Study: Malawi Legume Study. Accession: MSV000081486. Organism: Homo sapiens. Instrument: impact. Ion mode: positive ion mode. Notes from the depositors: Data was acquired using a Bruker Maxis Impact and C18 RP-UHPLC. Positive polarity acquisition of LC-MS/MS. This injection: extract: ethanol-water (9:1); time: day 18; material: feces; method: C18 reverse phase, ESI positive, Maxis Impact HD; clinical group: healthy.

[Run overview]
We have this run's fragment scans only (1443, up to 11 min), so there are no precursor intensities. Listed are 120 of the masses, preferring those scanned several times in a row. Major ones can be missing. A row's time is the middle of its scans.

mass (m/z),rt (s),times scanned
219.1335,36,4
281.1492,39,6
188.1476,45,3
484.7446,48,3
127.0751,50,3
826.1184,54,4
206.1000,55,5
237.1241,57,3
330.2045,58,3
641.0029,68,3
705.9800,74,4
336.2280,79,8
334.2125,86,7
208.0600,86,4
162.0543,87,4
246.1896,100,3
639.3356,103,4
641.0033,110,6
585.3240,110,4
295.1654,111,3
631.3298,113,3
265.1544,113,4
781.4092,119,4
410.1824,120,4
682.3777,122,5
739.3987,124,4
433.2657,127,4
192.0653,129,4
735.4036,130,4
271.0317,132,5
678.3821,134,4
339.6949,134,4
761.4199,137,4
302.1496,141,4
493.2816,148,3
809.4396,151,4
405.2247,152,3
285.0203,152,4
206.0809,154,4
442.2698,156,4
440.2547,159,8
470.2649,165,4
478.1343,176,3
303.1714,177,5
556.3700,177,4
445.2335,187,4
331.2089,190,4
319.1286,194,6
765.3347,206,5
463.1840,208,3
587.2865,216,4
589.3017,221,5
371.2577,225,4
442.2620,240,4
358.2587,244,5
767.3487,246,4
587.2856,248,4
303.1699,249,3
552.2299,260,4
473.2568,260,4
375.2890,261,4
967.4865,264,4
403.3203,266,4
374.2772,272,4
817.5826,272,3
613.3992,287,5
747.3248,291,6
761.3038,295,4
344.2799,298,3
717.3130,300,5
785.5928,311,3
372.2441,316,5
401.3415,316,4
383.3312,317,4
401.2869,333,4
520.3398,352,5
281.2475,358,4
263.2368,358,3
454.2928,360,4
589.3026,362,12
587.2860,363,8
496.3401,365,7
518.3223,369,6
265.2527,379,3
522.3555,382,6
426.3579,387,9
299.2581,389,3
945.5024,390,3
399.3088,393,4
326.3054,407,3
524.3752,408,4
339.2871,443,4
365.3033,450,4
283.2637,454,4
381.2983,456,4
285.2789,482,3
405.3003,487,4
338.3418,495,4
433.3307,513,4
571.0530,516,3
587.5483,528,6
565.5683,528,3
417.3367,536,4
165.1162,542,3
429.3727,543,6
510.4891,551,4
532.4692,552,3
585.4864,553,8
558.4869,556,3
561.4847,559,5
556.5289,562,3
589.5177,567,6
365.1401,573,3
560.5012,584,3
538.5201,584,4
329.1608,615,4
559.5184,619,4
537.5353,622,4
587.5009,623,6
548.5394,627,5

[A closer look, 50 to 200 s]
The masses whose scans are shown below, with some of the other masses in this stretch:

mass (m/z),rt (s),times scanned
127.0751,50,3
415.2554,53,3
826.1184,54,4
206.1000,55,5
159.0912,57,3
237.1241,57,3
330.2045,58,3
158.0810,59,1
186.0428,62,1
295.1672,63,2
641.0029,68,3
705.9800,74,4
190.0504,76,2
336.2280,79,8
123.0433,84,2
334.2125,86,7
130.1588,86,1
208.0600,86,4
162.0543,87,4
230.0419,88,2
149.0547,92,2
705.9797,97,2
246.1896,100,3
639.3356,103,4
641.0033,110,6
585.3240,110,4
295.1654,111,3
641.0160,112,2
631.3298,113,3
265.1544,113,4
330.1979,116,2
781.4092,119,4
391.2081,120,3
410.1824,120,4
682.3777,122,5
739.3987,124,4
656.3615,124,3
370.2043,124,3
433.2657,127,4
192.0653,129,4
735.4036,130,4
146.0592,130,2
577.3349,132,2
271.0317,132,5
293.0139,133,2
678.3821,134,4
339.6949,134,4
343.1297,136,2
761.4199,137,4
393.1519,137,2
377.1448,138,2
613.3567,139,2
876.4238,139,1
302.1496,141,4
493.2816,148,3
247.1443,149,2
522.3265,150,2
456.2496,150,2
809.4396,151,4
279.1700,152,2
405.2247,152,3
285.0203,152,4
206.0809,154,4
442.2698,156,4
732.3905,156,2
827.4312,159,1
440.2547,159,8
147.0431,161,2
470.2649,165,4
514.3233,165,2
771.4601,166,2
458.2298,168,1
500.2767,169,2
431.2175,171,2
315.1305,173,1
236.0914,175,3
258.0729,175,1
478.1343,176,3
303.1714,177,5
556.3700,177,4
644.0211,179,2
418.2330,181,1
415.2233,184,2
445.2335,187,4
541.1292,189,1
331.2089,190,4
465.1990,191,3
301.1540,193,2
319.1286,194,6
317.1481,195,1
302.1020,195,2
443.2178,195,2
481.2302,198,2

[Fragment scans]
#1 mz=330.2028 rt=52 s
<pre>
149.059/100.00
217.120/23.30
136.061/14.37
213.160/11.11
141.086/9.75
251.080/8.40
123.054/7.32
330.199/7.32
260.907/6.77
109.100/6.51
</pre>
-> Tentative composition C15H28N3O5+. Another ion of the same compound would help confirm this. Confidence 0.56.
Peak assignments: 109.100 C8H13+ | 123.054 C6H7N2O+ | 149.059 C9H9O2+ | 217.120 C12H15N3O+• | 330.199 precursor

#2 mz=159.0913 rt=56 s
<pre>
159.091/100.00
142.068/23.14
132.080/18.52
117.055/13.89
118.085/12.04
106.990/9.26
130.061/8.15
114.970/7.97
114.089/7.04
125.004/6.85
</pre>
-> C10H11N2+; most likely C10H10N2 as [M+H]+. No structure assigned.

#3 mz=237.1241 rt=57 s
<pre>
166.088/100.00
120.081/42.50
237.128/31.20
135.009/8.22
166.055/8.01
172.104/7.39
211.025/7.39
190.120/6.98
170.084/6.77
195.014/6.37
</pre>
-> The ion is C12H17N2O3+. This scan alone may not settle the call.

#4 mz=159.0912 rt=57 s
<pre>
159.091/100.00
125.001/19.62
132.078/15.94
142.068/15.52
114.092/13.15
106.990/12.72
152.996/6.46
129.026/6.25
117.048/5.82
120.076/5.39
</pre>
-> The ion is C10H11N2+. This scan alone may not settle the call.

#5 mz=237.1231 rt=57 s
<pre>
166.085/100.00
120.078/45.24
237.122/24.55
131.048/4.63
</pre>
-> C12H17N2O3+; most likely C12H16N2O3 as [M+H]+. No structure assigned. This scan alone may not settle the call. Confidence 0.90.
Structure candidates for C12H16N2O3 [M+H]+, most likely first: Ala-phe, CC(N)C(=O)NC(Cc1ccccc1)C(=O)O 25% | beta-Ala-Phe, NCCC(=O)NC(Cc1ccccc1)C(=O)O 3% | none of these 72%
Peak assignments: 131.048 C9H7O+ | 166.085 C9H12NO2+ | 237.122 precursor

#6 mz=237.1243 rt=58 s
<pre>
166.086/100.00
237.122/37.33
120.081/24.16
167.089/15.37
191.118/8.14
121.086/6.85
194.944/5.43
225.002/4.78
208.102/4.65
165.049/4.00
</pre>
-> C12H17N2O3+; most likely C12H16N2O3 as [M+H]+. No structure assigned. This scan alone may not settle the call. Confidence 0.88.
Structure candidates for C12H16N2O3 [M+H]+, most likely first: Ala-phe, CC(N)C(=O)NC(Cc1ccccc1)C(=O)O 25% | none of these 75%
Peak assignments: 120.081 C8H10N+ | 166.086 C9H12NO2+ | 191.118 C11H15N2O+ | 237.122 precursor

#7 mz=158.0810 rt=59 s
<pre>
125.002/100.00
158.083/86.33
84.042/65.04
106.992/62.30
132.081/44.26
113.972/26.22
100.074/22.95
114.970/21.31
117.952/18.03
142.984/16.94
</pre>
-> Unknown.

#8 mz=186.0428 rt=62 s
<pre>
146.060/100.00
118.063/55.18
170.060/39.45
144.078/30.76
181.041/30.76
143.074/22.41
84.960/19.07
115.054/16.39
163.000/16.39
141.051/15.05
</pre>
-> Unassigned.

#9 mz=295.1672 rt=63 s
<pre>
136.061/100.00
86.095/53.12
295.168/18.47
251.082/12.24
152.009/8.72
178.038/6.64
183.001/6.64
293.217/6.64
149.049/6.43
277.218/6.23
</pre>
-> Low-mass fragments fit 136.061 C5H6N5+. Often a marker: 136.061 (protonated adenine); isomers are possible.

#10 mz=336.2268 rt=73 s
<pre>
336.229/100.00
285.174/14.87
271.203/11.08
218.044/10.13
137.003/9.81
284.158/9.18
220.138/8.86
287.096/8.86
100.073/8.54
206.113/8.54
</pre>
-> Tentative composition C18H30N3O3+. This scan alone may not settle the call.

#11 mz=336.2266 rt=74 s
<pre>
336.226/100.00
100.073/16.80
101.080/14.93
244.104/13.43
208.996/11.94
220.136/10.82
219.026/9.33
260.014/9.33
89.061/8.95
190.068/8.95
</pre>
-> Tentative composition C18H30N3O3+. This scan alone may not settle the call.

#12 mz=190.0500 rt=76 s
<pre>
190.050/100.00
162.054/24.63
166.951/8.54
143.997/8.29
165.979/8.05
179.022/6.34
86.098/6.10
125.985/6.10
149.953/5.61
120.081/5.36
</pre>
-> C10H8NO3+; most likely C10H7NO3 as [M+H]+. No structure assigned.

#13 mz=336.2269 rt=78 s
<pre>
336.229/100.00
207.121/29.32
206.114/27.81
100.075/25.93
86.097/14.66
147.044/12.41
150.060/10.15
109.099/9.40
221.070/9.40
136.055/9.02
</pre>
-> Low-mass fragments fit 100.075 C5H10NO+, 86.097 C5H12N+. Often a marker: 86.097 (leucine or isoleucine immonium); isomers are possible.

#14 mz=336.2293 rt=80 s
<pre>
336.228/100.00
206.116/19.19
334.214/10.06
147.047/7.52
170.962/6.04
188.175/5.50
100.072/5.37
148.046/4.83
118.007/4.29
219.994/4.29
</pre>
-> Tentative composition C18H30N3O3+. This scan alone may not settle the call.

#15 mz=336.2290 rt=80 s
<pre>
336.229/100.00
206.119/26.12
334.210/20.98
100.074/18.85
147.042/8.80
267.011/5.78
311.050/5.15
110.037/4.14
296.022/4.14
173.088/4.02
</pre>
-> Tentative composition C18H30N3O3+. This scan alone may not settle the call.

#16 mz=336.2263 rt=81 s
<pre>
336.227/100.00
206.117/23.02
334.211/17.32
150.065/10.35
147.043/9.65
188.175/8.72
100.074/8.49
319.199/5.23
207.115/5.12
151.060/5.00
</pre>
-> Precursor loses NH3 to 319.199.

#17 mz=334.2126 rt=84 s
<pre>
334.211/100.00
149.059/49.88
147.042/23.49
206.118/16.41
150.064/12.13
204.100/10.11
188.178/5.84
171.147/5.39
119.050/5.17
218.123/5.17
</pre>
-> Tentative composition C18H28N3O3+. Confidence 0.53.
Peak assignments: 147.042 C7H5N3O+• | 149.059 C9H9O2+ | 206.118 C12H16NO2+ | 334.211 precursor

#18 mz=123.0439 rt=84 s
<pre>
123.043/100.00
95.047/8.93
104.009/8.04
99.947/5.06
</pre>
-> C7H7O2+; most likely C7H6O2 as [M+H]+. No structure assigned.

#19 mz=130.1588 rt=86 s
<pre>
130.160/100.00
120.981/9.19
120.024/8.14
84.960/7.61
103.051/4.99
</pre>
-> Tentative composition C8H20N+.

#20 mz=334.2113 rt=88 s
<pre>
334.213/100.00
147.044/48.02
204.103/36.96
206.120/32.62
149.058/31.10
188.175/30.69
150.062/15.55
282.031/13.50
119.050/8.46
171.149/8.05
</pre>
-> Tentative composition C18H28N3O3+. This scan alone may not settle the call. Confidence 0.70.
Structure candidates for C18H27N3O3 [M+H]+, most likely first: CC(=O)NCCCNCCCCNC(=O)C=Cc1ccc(O)cc1 (in silico) 13% | none of these 87%
Peak assignments: 119.050 C8H7O+ | 147.044 C9H7O2+ | 149.058 C7H7N3O+• | 171.149 C9H19N2O+ | 188.175 C9H22N3O+ | 334.213 precursor

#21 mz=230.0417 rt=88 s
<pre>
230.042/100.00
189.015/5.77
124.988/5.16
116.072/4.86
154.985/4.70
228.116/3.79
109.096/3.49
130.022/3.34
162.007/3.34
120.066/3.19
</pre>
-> Tentative composition C10H9NNaO4+. Another ion of the same compound would help confirm this.

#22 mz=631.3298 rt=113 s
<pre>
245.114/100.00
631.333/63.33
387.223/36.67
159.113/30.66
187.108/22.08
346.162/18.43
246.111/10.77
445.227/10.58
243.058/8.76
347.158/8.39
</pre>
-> Candidate ion formulas, none certain: C27H47N6O11+, score 0.10. Low-mass fragments fit 159.113 C7H15N2O2+.

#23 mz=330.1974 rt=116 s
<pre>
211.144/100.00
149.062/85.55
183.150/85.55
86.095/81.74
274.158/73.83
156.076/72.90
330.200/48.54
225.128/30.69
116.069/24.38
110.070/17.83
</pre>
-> Likely calcium adduct ion: CaC18H30N2O+. Confidence 0.52.

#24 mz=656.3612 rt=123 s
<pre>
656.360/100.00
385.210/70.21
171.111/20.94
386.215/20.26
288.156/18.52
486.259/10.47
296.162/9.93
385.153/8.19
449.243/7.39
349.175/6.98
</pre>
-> C29H50N7O10+; most likely C29H49N7O10 as [M+H]+. No structure assigned. Confidence 0.83. Likely class: Polypeptides. This scan alone may not settle the call.
Structure candidates for C29H49N7O10 [M+H]+, most likely first: CC(N)C(=O)NC(C(=O)NC(C(=O)N1CCCC1C(=O)N1CCCC1C(=O)NC(C(=O)NC(C)C(=O)O)C(C)O)C(C)O)C(C)C (in silico) 12% | none of these 88%
Peak assignments: 288.156 C13H18N7O+ | 296.162 C15H18N7+ | 349.175 C18H25N2O5+ | 486.259 C26H36N3O6+ | 656.360 precursor

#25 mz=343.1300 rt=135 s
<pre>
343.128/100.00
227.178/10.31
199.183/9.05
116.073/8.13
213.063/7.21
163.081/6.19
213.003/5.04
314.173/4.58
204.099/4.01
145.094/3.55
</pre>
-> Tentative composition C18H19N2O5+. This scan alone may not settle the call.

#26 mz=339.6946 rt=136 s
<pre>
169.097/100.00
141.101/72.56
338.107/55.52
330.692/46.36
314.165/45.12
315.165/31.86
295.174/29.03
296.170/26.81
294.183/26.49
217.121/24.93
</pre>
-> No annotation.

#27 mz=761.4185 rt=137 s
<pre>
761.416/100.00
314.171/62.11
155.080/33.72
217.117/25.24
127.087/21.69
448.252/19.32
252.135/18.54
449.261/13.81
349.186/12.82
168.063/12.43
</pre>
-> No confident match or formula.

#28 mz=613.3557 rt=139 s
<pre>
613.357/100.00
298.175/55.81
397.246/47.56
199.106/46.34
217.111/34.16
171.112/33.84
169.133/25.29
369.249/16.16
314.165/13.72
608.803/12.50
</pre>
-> Low-mass fragments fit 171.112 C8H15N2O2+, 169.133 C9H17N2O+.

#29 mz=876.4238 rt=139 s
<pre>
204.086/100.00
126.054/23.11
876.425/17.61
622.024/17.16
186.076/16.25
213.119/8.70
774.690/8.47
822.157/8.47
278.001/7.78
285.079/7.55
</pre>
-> Low-mass fragments fit 126.054 C6H8NO2+.

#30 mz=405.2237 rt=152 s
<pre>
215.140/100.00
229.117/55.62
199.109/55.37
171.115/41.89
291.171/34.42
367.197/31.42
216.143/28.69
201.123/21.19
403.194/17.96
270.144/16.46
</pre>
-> Not annotated.

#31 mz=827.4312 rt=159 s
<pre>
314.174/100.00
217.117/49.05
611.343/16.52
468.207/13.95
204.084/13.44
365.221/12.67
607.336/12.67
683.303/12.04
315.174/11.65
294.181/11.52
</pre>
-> Unassigned.

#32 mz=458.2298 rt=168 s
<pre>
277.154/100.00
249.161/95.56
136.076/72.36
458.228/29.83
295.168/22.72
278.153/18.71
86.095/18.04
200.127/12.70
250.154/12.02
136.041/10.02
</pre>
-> C24H32N3O6+; most likely C24H31N3O6 as [M+H]+. No structure assigned. This scan alone may not settle the call. Confidence 0.82.
Structure candidates for C24H31N3O6 [M+H]+, most likely first: Tyr-Ile-Tyr, CCC(C)C(NC(=O)C(N)Cc1ccc(O)cc1)C(=O)NC(Cc1ccc(O)cc1)C(=O)O 14% | Tyr-Leu-Tyr, CC(C)CC(NC(=O)C(N)Cc1ccc(O)cc1)C(=O)NC(Cc1ccc(O)cc1)C(=O)O 14% | Leu-Tyr-Tyr, CC(C)CC(N)C(=O)NC(Cc1ccc(O)cc1)C(=O)NC(Cc1ccc(O)cc1)C(=O)O 8% | Tyr-Tyr-Leu, CC(C)CC(NC(=O)C(Cc1ccc(O)cc1)NC(=O)C(N)Cc1ccc(O)cc1)C(=O)O 4% | none of these 60%
Peak assignments: 136.076 C8H10NO+ | 200.127 C10H18NO3+ | 250.154 C13H20N3O2+ | 277.154 C15H21N2O3+ | 278.153 C19H20NO+ | 295.168 C20H23O2+ | 458.228 precursor

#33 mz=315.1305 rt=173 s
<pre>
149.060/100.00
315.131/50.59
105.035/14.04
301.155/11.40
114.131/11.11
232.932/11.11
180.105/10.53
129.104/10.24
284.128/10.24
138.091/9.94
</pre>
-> Low-mass fragments fit 138.091 C8H12NO+.

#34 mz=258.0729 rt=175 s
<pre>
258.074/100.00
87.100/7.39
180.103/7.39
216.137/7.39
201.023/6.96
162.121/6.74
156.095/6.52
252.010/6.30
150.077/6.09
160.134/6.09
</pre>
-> Tentative composition C12H13NNaO4+. Another ion of the same compound would help confirm this.

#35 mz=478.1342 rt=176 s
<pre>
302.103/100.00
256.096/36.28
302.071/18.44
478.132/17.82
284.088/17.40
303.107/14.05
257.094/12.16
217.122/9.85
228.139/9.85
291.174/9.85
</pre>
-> Tentative composition C22H24NO11+.

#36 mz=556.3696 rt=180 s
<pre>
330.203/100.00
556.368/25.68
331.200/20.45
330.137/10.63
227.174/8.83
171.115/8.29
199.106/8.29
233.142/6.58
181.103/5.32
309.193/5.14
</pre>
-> Tentative composition C27H50N5O7+. This scan alone may not settle the call. Confidence 0.79.
Peak assignments: 227.174 C12H23N2O2+ | 556.368 precursor

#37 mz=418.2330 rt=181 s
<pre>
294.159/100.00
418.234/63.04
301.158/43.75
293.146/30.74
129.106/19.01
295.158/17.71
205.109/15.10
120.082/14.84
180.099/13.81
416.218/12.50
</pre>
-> Tentative composition C23H28N7O+. This scan alone may not settle the call. Confidence 0.73.
Structure candidates for C23H27N7O [M+H]+, most likely first: O=C1NCC2(CCCC2)n2c1cc1cnc(Nc3ccc(N4CCCCC4)cn3)nc12 13% | [C-]#[N+]c1c(C2CCNCC2)cc(Nc2cc(C)[nH]n2)nc1NCCOc1ccccc1 5% | none of these 82%
Peak assignments: 294.159 C18H20N3O+ | 418.234 precursor

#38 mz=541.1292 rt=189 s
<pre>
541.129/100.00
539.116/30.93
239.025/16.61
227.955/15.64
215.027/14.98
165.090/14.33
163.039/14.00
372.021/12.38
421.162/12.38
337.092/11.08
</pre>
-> Tentative composition C25H26NaO12+. This scan alone may not settle the call.

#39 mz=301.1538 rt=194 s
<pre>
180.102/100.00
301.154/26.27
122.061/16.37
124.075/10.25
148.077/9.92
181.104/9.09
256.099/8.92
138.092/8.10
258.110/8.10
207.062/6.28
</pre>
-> C17H21N2O3+; most likely C17H20N2O3 as [M+H]+. No structure assigned. This scan alone may not settle the call. Confidence 0.77.
Peak assignments: 124.075 C7H10NO+ | 180.102 C10H14NO2+ | 301.154 precursor

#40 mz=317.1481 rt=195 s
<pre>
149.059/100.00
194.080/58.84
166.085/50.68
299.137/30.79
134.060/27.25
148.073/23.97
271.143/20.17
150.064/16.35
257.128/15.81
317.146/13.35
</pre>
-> The ion is C17H21N2O4+. This scan alone may not settle the call. Confidence 0.95.
Peak assignments: 134.060 C8H8NO+ | 149.059 C9H9O2+ | 166.085 C9H12NO2+ | 194.080 C10H12NO3+ | 257.128 C15H17N2O2+ | 271.143 C16H19N2O2+ | 317.146 precursor

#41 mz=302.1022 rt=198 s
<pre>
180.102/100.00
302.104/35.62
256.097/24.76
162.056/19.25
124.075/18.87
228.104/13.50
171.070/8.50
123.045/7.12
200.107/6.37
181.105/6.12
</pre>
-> Tentative composition C16H16NO5+. This scan alone may not settle the call.

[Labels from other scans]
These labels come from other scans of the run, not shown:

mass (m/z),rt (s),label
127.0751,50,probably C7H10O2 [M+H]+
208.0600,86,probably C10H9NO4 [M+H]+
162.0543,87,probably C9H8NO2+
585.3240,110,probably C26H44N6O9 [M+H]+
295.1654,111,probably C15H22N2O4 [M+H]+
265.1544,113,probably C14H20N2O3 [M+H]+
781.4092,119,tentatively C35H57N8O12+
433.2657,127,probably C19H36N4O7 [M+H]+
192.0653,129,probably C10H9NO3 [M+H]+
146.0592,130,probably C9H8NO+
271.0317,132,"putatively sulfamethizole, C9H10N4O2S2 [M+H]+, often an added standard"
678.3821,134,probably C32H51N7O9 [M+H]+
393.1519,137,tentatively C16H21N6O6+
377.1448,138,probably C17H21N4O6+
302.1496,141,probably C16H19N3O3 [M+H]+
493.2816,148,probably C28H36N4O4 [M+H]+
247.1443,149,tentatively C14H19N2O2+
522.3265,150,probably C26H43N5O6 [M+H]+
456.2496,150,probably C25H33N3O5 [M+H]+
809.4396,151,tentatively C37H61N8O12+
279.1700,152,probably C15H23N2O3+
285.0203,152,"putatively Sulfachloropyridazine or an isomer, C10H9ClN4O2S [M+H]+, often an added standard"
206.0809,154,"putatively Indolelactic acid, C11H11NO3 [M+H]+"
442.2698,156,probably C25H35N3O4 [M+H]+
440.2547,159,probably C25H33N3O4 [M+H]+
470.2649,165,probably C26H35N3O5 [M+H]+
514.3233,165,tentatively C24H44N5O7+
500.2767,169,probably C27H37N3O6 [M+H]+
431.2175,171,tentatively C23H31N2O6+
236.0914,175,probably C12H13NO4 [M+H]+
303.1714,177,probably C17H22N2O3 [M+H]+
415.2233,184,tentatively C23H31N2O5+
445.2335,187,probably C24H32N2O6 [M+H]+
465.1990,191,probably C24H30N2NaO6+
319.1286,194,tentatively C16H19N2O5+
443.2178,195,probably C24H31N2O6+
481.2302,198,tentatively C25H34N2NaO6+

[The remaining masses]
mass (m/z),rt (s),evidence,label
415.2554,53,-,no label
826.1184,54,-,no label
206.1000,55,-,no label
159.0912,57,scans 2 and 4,probably C10H10N2 [M+H]+
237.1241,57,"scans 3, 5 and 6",probably C12H16N2O3 [M+H]+
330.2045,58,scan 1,tentatively C15H28N3O5+
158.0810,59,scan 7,no label
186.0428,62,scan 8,no label
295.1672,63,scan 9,no label
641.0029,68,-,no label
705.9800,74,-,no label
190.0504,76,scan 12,probably C10H7NO3 [M+H]+
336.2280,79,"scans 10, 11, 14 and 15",tentatively C18H30N3O3+
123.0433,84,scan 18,probably C7H6O2 [M+H]+
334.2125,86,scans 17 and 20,tentatively C18H28N3O3+
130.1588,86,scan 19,tentatively C8H20N+
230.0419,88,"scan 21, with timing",probably [M+Na]+ of the molecule that gives 208.0600 (C10H9NO4)
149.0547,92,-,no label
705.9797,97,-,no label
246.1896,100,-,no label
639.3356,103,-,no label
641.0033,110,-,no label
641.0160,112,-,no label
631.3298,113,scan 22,no label
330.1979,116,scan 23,probably a calcium adduct ion
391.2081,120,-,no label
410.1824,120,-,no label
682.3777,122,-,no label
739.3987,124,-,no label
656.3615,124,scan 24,probably C29H49N7O10 [M+H]+
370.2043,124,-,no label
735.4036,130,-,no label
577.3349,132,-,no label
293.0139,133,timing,"probably [M+Na]+ of the molecule that gives 271.0317 (putatively sulfamethizole), often an added standard"
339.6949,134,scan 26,no label
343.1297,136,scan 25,tentatively C18H19N2O5+
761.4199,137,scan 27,no label
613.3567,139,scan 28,no label
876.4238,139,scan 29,no label
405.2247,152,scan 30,no label
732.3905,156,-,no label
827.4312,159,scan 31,no label
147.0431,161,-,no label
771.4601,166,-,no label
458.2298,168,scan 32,probably C24H31N3O6 [M+H]+
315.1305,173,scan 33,no label
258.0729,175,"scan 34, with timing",probably [M+Na]+ of the molecule that gives 236.0914 (C12H13NO4)
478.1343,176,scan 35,tentatively C22H24NO11+
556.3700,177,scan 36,tentatively C27H50N5O7+
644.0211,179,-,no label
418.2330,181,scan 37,tentatively C23H28N7O+
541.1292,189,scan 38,tentatively C25H26NaO12+
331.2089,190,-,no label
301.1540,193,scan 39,probably C17H20N2O3 [M+H]+
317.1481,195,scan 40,probably C17H21N2O4+
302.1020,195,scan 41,tentatively C16H16NO5+

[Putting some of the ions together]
- At 86 s, 2 masses probably come from one molecule, C10H9NO4: 208.0600 [M+H]+ and 230.0419 [M+Na]+.
- At 132 s, 2 masses probably come from one molecule, putatively sulfamethizole (C9H10N4O2S2), often an added standard: 271.0317 [M+H]+ and 293.0139 [M+Na]+.
- At 175 s, 2 masses probably come from one molecule, C12H13NO4: 236.0914 [M+H]+ and 258.0729 [M+Na]+.